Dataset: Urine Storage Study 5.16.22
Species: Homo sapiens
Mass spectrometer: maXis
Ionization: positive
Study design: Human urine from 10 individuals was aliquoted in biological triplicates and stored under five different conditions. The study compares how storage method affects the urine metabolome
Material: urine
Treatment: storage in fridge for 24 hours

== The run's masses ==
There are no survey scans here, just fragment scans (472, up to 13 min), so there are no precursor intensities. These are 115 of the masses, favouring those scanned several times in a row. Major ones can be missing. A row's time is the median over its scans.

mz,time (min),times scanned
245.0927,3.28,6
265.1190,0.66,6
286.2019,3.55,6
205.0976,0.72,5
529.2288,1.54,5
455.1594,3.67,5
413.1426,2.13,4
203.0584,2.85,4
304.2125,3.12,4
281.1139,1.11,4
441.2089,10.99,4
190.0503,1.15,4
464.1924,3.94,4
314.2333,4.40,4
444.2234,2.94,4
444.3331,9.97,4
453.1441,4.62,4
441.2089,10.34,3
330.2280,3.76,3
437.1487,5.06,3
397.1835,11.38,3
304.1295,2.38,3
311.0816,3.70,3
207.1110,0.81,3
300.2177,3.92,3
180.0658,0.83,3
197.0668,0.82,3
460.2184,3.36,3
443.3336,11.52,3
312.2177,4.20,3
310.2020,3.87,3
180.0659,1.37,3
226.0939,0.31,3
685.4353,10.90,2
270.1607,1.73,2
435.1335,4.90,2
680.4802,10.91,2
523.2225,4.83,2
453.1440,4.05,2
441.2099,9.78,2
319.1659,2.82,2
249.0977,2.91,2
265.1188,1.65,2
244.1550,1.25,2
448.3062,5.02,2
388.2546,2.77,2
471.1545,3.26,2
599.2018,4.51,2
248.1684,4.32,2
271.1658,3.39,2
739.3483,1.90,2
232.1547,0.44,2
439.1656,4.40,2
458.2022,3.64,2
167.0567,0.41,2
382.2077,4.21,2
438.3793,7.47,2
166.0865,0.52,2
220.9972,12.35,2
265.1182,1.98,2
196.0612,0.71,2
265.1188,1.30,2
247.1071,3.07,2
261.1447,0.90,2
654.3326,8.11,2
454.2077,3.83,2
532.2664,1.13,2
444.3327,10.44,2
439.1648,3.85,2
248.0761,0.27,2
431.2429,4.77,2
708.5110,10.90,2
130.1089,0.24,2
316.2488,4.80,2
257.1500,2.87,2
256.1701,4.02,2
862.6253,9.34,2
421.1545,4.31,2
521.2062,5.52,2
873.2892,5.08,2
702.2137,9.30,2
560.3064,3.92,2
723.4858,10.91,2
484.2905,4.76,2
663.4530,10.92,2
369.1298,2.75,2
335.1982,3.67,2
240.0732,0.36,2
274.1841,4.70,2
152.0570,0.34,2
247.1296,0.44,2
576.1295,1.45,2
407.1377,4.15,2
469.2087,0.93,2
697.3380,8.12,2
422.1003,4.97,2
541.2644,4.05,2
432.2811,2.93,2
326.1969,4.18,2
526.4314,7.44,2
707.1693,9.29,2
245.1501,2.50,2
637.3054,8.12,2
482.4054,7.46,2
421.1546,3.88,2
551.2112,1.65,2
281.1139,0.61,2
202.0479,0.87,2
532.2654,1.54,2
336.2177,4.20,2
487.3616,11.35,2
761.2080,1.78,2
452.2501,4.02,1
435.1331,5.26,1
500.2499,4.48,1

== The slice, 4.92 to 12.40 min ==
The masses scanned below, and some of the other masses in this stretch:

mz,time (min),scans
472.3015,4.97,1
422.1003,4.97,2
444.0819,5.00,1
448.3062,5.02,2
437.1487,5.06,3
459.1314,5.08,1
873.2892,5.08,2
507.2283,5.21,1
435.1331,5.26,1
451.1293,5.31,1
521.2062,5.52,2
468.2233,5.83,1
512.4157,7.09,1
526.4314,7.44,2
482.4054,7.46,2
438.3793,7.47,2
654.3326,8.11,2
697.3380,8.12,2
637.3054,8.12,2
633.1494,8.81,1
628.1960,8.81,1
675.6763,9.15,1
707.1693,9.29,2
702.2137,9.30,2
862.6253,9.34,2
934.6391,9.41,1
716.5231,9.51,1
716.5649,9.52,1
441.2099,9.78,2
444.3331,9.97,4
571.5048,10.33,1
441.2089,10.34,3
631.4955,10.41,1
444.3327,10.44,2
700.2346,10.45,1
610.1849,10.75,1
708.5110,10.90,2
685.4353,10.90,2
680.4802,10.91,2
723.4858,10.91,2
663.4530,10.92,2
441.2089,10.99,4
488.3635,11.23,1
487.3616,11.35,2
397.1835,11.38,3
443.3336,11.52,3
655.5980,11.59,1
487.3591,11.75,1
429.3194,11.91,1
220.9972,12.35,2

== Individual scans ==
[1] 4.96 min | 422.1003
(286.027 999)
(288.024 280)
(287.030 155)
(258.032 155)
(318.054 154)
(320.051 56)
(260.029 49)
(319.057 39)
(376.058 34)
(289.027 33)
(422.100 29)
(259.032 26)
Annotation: Likely O-Des[2-aminoethyl]-O-carboxymethyl dehydroamlodipine, CCOC(=O)c1c(COCC(=O)O)nc(C)c(C(=O)OC)c1-c1ccccc1Cl (C20H20ClNO7, [M+H]+). Estimated probability 0.88. Class: Benzene and substituted derivatives.
Peak formulas, by exact mass:
- 258.032: C14H9ClNO2+
- 286.027: C15H9ClNO3+
- 318.054: C16H13ClNO4+
- 422.100: C20H21ClNO7+ precursor
Chance of each structure for C20H20ClNO7 [M+H]+:
- O-Des[2-aminoethyl]-O-carboxymethyl dehydroamlodipine, CCOC(=O)c1c(COCC(=O)O)nc(C)c(C(=O)OC)c1-c1ccccc1Cl: 0.88
- not listed: 0.12

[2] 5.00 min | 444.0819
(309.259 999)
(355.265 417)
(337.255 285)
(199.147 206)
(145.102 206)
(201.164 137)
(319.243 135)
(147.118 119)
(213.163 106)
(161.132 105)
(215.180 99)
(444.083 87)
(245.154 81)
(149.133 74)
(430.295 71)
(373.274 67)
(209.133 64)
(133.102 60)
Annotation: Appears at about the same time as scan 1, and the two masses fit one molecule, C20H20ClNO7, as [M+H]+ there and [M+Na]+ here. That would make the ion C20H20ClNNaO7+.

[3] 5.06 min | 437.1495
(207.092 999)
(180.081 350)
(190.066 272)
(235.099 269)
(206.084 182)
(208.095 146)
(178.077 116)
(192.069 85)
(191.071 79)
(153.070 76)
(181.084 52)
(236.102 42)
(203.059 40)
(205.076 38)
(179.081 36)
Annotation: C22H21ClN6O2, seen as [M+H]+. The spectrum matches Losartan carboxylic acid, CCCCc1nc(Cl)c(C(=O)O)n1Cc1ccc(-c2ccccc2-c2nn[nH]n2)cc1 (MSI level 2). (Benzenoids / Benzene and substituted derivatives).
Peak formulas, by exact mass:
- 153.070: C12H9+
- 178.077: C14H10+•
- 180.081: C13H10N+
- 190.066: C14H8N+
- 203.059: C8H12ClN2O2+ from *n1c(CCCC)nc(Cl)c1C(=O)O
- 205.076: C14H9N2+
- 206.084: C14H10N2+•
- 207.092: C14H11N2+
- 235.099: C14H11N4+ from *Cc1ccc(-c2ccccc2-c2nn[nH]n2)cc1

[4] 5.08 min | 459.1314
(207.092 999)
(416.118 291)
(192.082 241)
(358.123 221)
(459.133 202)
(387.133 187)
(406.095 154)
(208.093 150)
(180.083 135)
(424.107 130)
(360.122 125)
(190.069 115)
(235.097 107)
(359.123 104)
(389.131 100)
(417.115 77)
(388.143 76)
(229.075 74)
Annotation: Appears at about the same time as scan 3, and the two masses fit one molecule, C22H21ClN6O2, as [M+H]+ there and [M+Na]+ here. The ion is then C22H21ClN6NaO2+.

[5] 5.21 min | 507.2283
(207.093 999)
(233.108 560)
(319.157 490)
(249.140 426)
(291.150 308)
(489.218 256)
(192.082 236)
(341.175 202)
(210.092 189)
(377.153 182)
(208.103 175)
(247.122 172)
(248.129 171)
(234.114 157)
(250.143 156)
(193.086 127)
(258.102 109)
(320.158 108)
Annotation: Likely formula C27H31ClN6O2 ([M+H]+, ion C27H32ClN6O2+). Estimated probability 0.77.
Peak formulas, by exact mass:
- 192.082: C14H10N+
- 207.093: C14H11N2+
- 210.092: C14H12NO+
- 233.108: C16H13N2+
- 247.122: C11H20ClN2O2+
- 258.102: C17H12N3+
- 291.150: C19H19N2O+
- 377.153: C22H22ClN4+
- 489.218: C27H30ClN6O+

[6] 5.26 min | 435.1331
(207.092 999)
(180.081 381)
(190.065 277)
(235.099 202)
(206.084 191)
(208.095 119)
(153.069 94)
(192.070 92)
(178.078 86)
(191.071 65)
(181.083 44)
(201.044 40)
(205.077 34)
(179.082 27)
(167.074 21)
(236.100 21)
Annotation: Likely formula C22H19ClN6O2 ([M+H]+, ion C22H20ClN6O2+). Estimated probability 0.81.
Peak formulas, by exact mass:
- 153.069: C12H9+
- 180.081: C13H10N+
- 190.065: C14H8N+
- 206.084: C14H10N2+•
- 207.092: C14H11N2+

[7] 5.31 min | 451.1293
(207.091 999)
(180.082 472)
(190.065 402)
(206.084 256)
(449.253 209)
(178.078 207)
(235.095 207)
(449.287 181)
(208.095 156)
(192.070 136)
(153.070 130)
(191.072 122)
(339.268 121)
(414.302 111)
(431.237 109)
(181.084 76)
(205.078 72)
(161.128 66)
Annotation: Likely formula C22H19ClN6O3 ([M+H]+, ion C22H20ClN6O3+).

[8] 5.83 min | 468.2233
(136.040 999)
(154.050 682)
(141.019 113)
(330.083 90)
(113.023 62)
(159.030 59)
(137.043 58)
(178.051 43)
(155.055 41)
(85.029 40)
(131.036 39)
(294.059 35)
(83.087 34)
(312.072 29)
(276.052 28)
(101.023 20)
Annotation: Likely formula C23H33NO9 ([M+H]+, ion C23H34NO9+). Estimated probability 0.84.
Peak formulas, by exact mass:
- 85.029: C4H5O2+
- 113.023: C5H5O3+
- 136.040: C7H6NO2+
- 141.019: C6H5O4+
- 154.050: C7H8NO3+
- 159.030: C6H7O5+
- 330.083: C13H16NO9+

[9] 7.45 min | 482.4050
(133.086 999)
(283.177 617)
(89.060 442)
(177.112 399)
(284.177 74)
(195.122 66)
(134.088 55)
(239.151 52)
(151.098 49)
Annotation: Likely formula C25H52O7 ([M+NH4]+, ion C25H56NO7+). Estimated probability 0.89. Class: Organooxygen compounds.
Chance of each structure for C25H52O7 [M+NH4]+:
- CCCCCCCCCCCCCOCCOCCOCCOCCOCCOCCO: 0.24
- CCCCCCCCCCCC(C)OCCOCCOCCOCCOCCOCCO (in silico): 0.08
- not listed: 0.68

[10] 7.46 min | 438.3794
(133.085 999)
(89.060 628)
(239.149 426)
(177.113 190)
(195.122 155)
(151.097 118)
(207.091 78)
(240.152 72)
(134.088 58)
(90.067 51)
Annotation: Likely formula C23H48O6 ([M+NH4]+, ion C23H52NO6+). Estimated probability 0.90.
Peak formulas, by exact mass:
- 151.097: C6H15O4+
- 195.122: C8H19O5+
- 239.149: C10H23O6+
Chance of each structure for C23H48O6 [M+NH4]+:
- 2-[2-[2-[2-(2-tridecoxyethoxy)ethoxy]ethoxy]ethoxy]ethanol, CCCCCCCCCCCCCOCCOCCOCCOCCOCCO: 0.13
- CCCCCCCCCCCC(C)OCCOCCOCCOCCOCCO (in silico): 0.08
- CCCCCCCC(CCCCC)OCCOCCOCCOCCOCCO: 0.03
- not listed: 0.76

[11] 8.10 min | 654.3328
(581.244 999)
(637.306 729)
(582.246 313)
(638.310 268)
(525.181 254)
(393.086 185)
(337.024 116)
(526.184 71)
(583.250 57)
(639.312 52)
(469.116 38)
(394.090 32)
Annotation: Best ion formula, uncertain: C33H54NO8P2+. This spectrum alone may not be enough to confirm it. Estimated probability 0.64.
Peak formulas, by exact mass:
- 337.024: C11H15O8P2+
- 393.086: C15H23O8P2+
- 525.181: C25H35O8P2+
- 581.244: C29H43O8P2+
- 637.306: C33H51O8P2+
Chance of each structure for C33H50O8P2 [M+NH4]+:
- CC(C)(C)c1ccc(OP2(=O)OCC3(CO2)COP(=O)(Oc2ccc(C(C)(C)C)cc2C(C)(C)C)OC3)c(C(C)(C)C)c1: 0.30
- not listed: 0.70

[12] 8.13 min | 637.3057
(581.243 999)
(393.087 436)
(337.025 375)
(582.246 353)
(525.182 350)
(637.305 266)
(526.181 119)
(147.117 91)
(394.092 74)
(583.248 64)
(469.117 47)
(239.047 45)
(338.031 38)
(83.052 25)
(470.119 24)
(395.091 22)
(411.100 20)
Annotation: Best ion formula, uncertain: C33H51O8P2+. Estimated probability 0.58.
Peak formulas, by exact mass:
- 147.117: C11H15+
- 239.047: C11H12O4P+
- 337.025: C11H15O8P2+
- 393.087: C15H23O8P2+
- 469.117: C21H27O8P2+
- 525.182: C25H35O8P2+
- 581.243: C29H43O8P2+
- 637.305: C33H51O8P2+ precursor
Chance of each structure for C33H50O8P2 [M+H]+:
- CC(C)(C)c1ccc(OP2(=O)OCC3(CO2)COP(=O)(Oc2ccc(C(C)(C)C)cc2C(C)(C)C)OC3)c(C(C)(C)C)c1: 0.47
- not listed: 0.53

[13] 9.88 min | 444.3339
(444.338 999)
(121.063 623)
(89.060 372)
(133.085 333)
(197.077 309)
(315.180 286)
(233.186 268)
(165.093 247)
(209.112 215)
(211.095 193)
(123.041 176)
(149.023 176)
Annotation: Ion formula C24H46NO6+; adduct and structure open. This scan alone may not settle the call.

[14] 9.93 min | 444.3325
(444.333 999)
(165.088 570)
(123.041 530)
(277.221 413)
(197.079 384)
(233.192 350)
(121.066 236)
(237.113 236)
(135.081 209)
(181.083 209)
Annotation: Ion formula C24H46NO6+; adduct and structure open. This scan alone may not settle the call.

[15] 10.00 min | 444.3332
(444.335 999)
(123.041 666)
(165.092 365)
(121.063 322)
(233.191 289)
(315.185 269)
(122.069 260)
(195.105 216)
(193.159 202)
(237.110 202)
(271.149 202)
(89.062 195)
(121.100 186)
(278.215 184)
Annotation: Ion formula C24H46NO6+; adduct and structure open. This scan alone may not settle the call.

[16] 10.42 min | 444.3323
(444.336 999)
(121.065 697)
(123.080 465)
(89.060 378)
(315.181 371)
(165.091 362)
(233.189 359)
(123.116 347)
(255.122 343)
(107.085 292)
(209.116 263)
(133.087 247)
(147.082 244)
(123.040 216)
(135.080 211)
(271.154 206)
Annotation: [M+NH4]+ of C24H42O6; best candidate, uncertain: CC(C)(C)CC(C)(C)c1ccc(OCCOCCOCCOCCOCCO)cc1. Estimated probability 0.63.
Peak formulas, by exact mass:
- 107.085: C8H11+
- 121.065: C8H9O+
- 123.080: C8H11O+
- 123.116: C9H15+
- 135.080: C9H11O+
- 165.091: C10H13O2+
- 209.116: C12H17O3+
- 271.154: C14H23O5+
- 315.181: C16H27O6+
- 444.336: C24H46NO6+ precursor
Chance of each structure for C24H42O6 [M+NH4]+:
- CC(C)(C)CC(C)(C)c1ccc(OCCOCCOCCOCCOCCO)cc1: 0.63
- CCCCCCCCc1ccc(OCCOCCOCCOCCOCCO)cc1: 0.05
- not listed: 0.32

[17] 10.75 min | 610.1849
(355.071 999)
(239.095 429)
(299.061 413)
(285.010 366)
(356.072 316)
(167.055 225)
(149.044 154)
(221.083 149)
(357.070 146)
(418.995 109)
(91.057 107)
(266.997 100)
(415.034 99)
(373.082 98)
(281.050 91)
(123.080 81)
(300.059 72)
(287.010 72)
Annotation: Reads as siloxane background ion. This scan alone may not settle the call. Estimated probability 0.93.

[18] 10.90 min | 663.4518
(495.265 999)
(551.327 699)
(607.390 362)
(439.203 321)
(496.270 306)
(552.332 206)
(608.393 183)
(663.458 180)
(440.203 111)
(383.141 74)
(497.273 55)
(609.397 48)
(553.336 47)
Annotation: Neutral formula C42H63O4P ([M+H]+); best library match Tris(2,4-di-tert-butylphenyl)phosphate, SMILES CC(C)(C)c1ccc(OP(=O)(Oc2ccc(C(C)(C)C)cc2C(C)(C)C)Oc2ccc(C(C)(C)C)cc2C(C)(C)C)c(C(C)(C)C)c1. (Organic phosphoric acids and derivatives).
Peak formulas, by exact mass:
- 383.141: C22H24O4P+
- 439.203: C26H32O4P+
- 495.265: C30H40O4P+
- 551.327: C34H48O4P+
- 607.390: C38H56O4P+
- 663.458: C42H64O4P+ precursor

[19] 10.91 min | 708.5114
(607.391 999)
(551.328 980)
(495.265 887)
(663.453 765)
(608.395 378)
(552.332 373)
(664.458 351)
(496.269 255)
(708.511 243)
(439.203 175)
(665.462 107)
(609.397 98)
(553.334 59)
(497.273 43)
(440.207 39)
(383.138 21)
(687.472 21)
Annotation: Losses from the precursor: C2H7N to 663.453. Candidate ion formulas, none certain: C46H66N3O3+ 0.10. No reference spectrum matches.

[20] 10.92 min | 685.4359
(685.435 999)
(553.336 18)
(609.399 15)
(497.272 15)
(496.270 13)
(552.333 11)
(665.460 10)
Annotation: Elutes with scan 18, and the two masses fit one molecule, C42H63O4P, as [M+H]+ there and [M+Na]+ here. So this ion is probably C42H63NaO4P+.

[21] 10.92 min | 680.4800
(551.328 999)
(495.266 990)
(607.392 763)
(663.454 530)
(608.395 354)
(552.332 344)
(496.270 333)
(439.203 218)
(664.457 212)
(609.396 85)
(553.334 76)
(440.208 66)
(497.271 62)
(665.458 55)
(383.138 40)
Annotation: Comes out with scan 18, and the two masses fit one molecule, C42H63O4P, as [M+H]+ there and [M+NH4]+ here. Likely Tris(2,4-di-tert-butylphenyl)phosphate, CC(C)(C)c1ccc(OP(=O)(Oc2ccc(C(C)(C)C)cc2C(C)(C)C)Oc2ccc(C(C)(C)C)cc2C(C)(C)C)c(C(C)(C)C)c1 (C42H63O4P, [M+NH4]+). Estimated probability 0.80. Class: Organic phosphoric acids and derivatives.
Peak formulas, by exact mass:
- 439.203: C26H32O4P+
- 495.266: C30H40O4P+
- 551.328: C34H48O4P+
- 607.392: C38H56O4P+
- 663.454: C42H64O4P+
Chance of each structure for C42H63O4P [M+NH4]+:
- Tris(2,4-di-tert-butylphenyl)phosphate, CC(C)(C)c1ccc(OP(=O)(Oc2ccc(C(C)(C)C)cc2C(C)(C)C)Oc2ccc(C(C)(C)C)cc2C(C)(C)C)c(C(C)(C)C)c1: 0.80
- not listed: 0.20

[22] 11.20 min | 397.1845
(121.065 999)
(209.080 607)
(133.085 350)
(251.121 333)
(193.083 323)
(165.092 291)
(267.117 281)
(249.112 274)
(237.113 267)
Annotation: Best ion formula, uncertain: C18H30NaO8+. This scan alone may not settle the call. Estimated probability 0.70.
Peak formulas, by exact mass:
- 121.065: C8H9O+
- 193.083: C9H14NaO3+
- 209.080: C9H14NaO4+
- 237.113: C13H17O4+
Chance of each structure for C18H30O8 [M+Na]+:
- tetraethyl hexane-1,1,6,6-tetracarboxylate, CCOC(=O)C(CCCCC(C(=O)OCC)C(=O)OCC)C(=O)OCC: 0.27
- not listed: 0.73

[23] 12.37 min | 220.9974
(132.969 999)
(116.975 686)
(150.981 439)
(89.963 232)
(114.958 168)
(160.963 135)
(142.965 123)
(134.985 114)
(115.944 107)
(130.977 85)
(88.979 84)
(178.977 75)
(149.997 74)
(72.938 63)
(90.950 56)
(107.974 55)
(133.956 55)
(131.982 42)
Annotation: Reads as inorganic or metal-containing ion. Estimated probability 0.80.

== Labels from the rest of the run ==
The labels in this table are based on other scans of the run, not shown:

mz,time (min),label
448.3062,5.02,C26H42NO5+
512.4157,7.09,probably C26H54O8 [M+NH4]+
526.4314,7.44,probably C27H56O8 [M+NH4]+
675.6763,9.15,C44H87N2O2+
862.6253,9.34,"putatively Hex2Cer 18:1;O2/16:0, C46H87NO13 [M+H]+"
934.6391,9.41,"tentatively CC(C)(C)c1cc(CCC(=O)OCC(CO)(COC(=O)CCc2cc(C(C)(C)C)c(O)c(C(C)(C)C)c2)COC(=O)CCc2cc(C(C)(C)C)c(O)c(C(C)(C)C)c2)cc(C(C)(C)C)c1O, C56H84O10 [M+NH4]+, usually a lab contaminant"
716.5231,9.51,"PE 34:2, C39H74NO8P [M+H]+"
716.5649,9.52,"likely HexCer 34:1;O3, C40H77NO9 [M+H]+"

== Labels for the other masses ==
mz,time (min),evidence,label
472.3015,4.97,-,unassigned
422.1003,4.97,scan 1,"likely O-Des[2-aminoethyl]-O-carboxymethyl dehydroamlodipine, C20H20ClNO7 [M+H]+"
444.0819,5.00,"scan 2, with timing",probably [M+Na]+ of the molecule that gives 422.1003 (C20H20ClNO7)
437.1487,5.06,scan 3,"putatively Losartan carboxylic acid, C22H21ClN6O2 [M+H]+"
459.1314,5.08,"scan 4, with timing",probably [M+Na]+ of the molecule that gives 437.1487 (putatively Losartan carboxylic acid)
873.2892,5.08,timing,probably [2M+H]+ of the molecule that gives 437.1487 (putatively Losartan carboxylic acid)
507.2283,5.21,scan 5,probably C27H31ClN6O2 [M+H]+
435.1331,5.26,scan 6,probably C22H19ClN6O2 [M+H]+
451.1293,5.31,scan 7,probably C22H19ClN6O3 [M+H]+
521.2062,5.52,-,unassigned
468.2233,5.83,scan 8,probably C23H33NO9 [M+H]+
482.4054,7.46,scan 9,probably C25H52O7 [M+NH4]+
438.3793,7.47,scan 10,probably C23H48O6 [M+NH4]+
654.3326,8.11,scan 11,tentatively C33H54NO8P2+
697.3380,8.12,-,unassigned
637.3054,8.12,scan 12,tentatively C33H51O8P2+
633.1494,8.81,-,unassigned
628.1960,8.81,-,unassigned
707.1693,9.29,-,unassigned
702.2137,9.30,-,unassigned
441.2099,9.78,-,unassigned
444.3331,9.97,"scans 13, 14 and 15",probably C24H46NO6+
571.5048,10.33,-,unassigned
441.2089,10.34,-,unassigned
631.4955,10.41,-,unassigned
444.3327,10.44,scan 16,"tentatively CC(C)(C)CC(C)(C)c1ccc(OCCOCCOCCOCCOCCO)cc1, C24H42O6 [M+NH4]+, usually a lab contaminant"
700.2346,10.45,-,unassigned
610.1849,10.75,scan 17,probably a siloxane background ion
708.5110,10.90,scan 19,unassigned
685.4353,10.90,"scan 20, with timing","probably [M+Na]+ of the molecule that gives 663.4530 (putatively Tris(2,4-di-tert-butylphenyl)phosphate), usually a lab contaminant"
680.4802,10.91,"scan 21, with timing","probably [M+NH4]+ of the molecule that gives 663.4530 (putatively Tris(2,4-di-tert-butylphenyl)phosphate), usually a lab contaminant"
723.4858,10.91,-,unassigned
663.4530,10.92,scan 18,"putatively Tris(2,4-di-tert-butylphenyl)phosphate, C42H63O4P [M+H]+, usually a lab contaminant"
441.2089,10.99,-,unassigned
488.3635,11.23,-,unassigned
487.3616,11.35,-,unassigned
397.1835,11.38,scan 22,tentatively C18H30NaO8+
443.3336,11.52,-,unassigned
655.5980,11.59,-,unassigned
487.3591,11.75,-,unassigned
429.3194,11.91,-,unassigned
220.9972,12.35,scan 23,probably an inorganic or metal-containing ion

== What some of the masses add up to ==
- At 4.97 min, 2 masses probably come from one molecule, likely O-Des[2-aminoethyl]-O-carboxymethyl dehydroamlodipine (C20H20ClNO7): 422.1003 [M+H]+ and 444.0819 [M+Na]+.
- At 5.06 min, 3 masses probably come from one molecule, putatively Losartan carboxylic acid (C22H21ClN6O2): 437.1487 [M+H]+, 459.1314 [M+Na]+ and 873.2892 [2M+H]+.
- At 10.92 min, 3 masses probably come from one molecule, putatively Tris(2,4-di-tert-butylphenyl)phosphate (C42H63O4P), usually a lab contaminant: 663.4530 [M+H]+, 685.4353 [M+Na]+ and 680.4802 [M+NH4]+.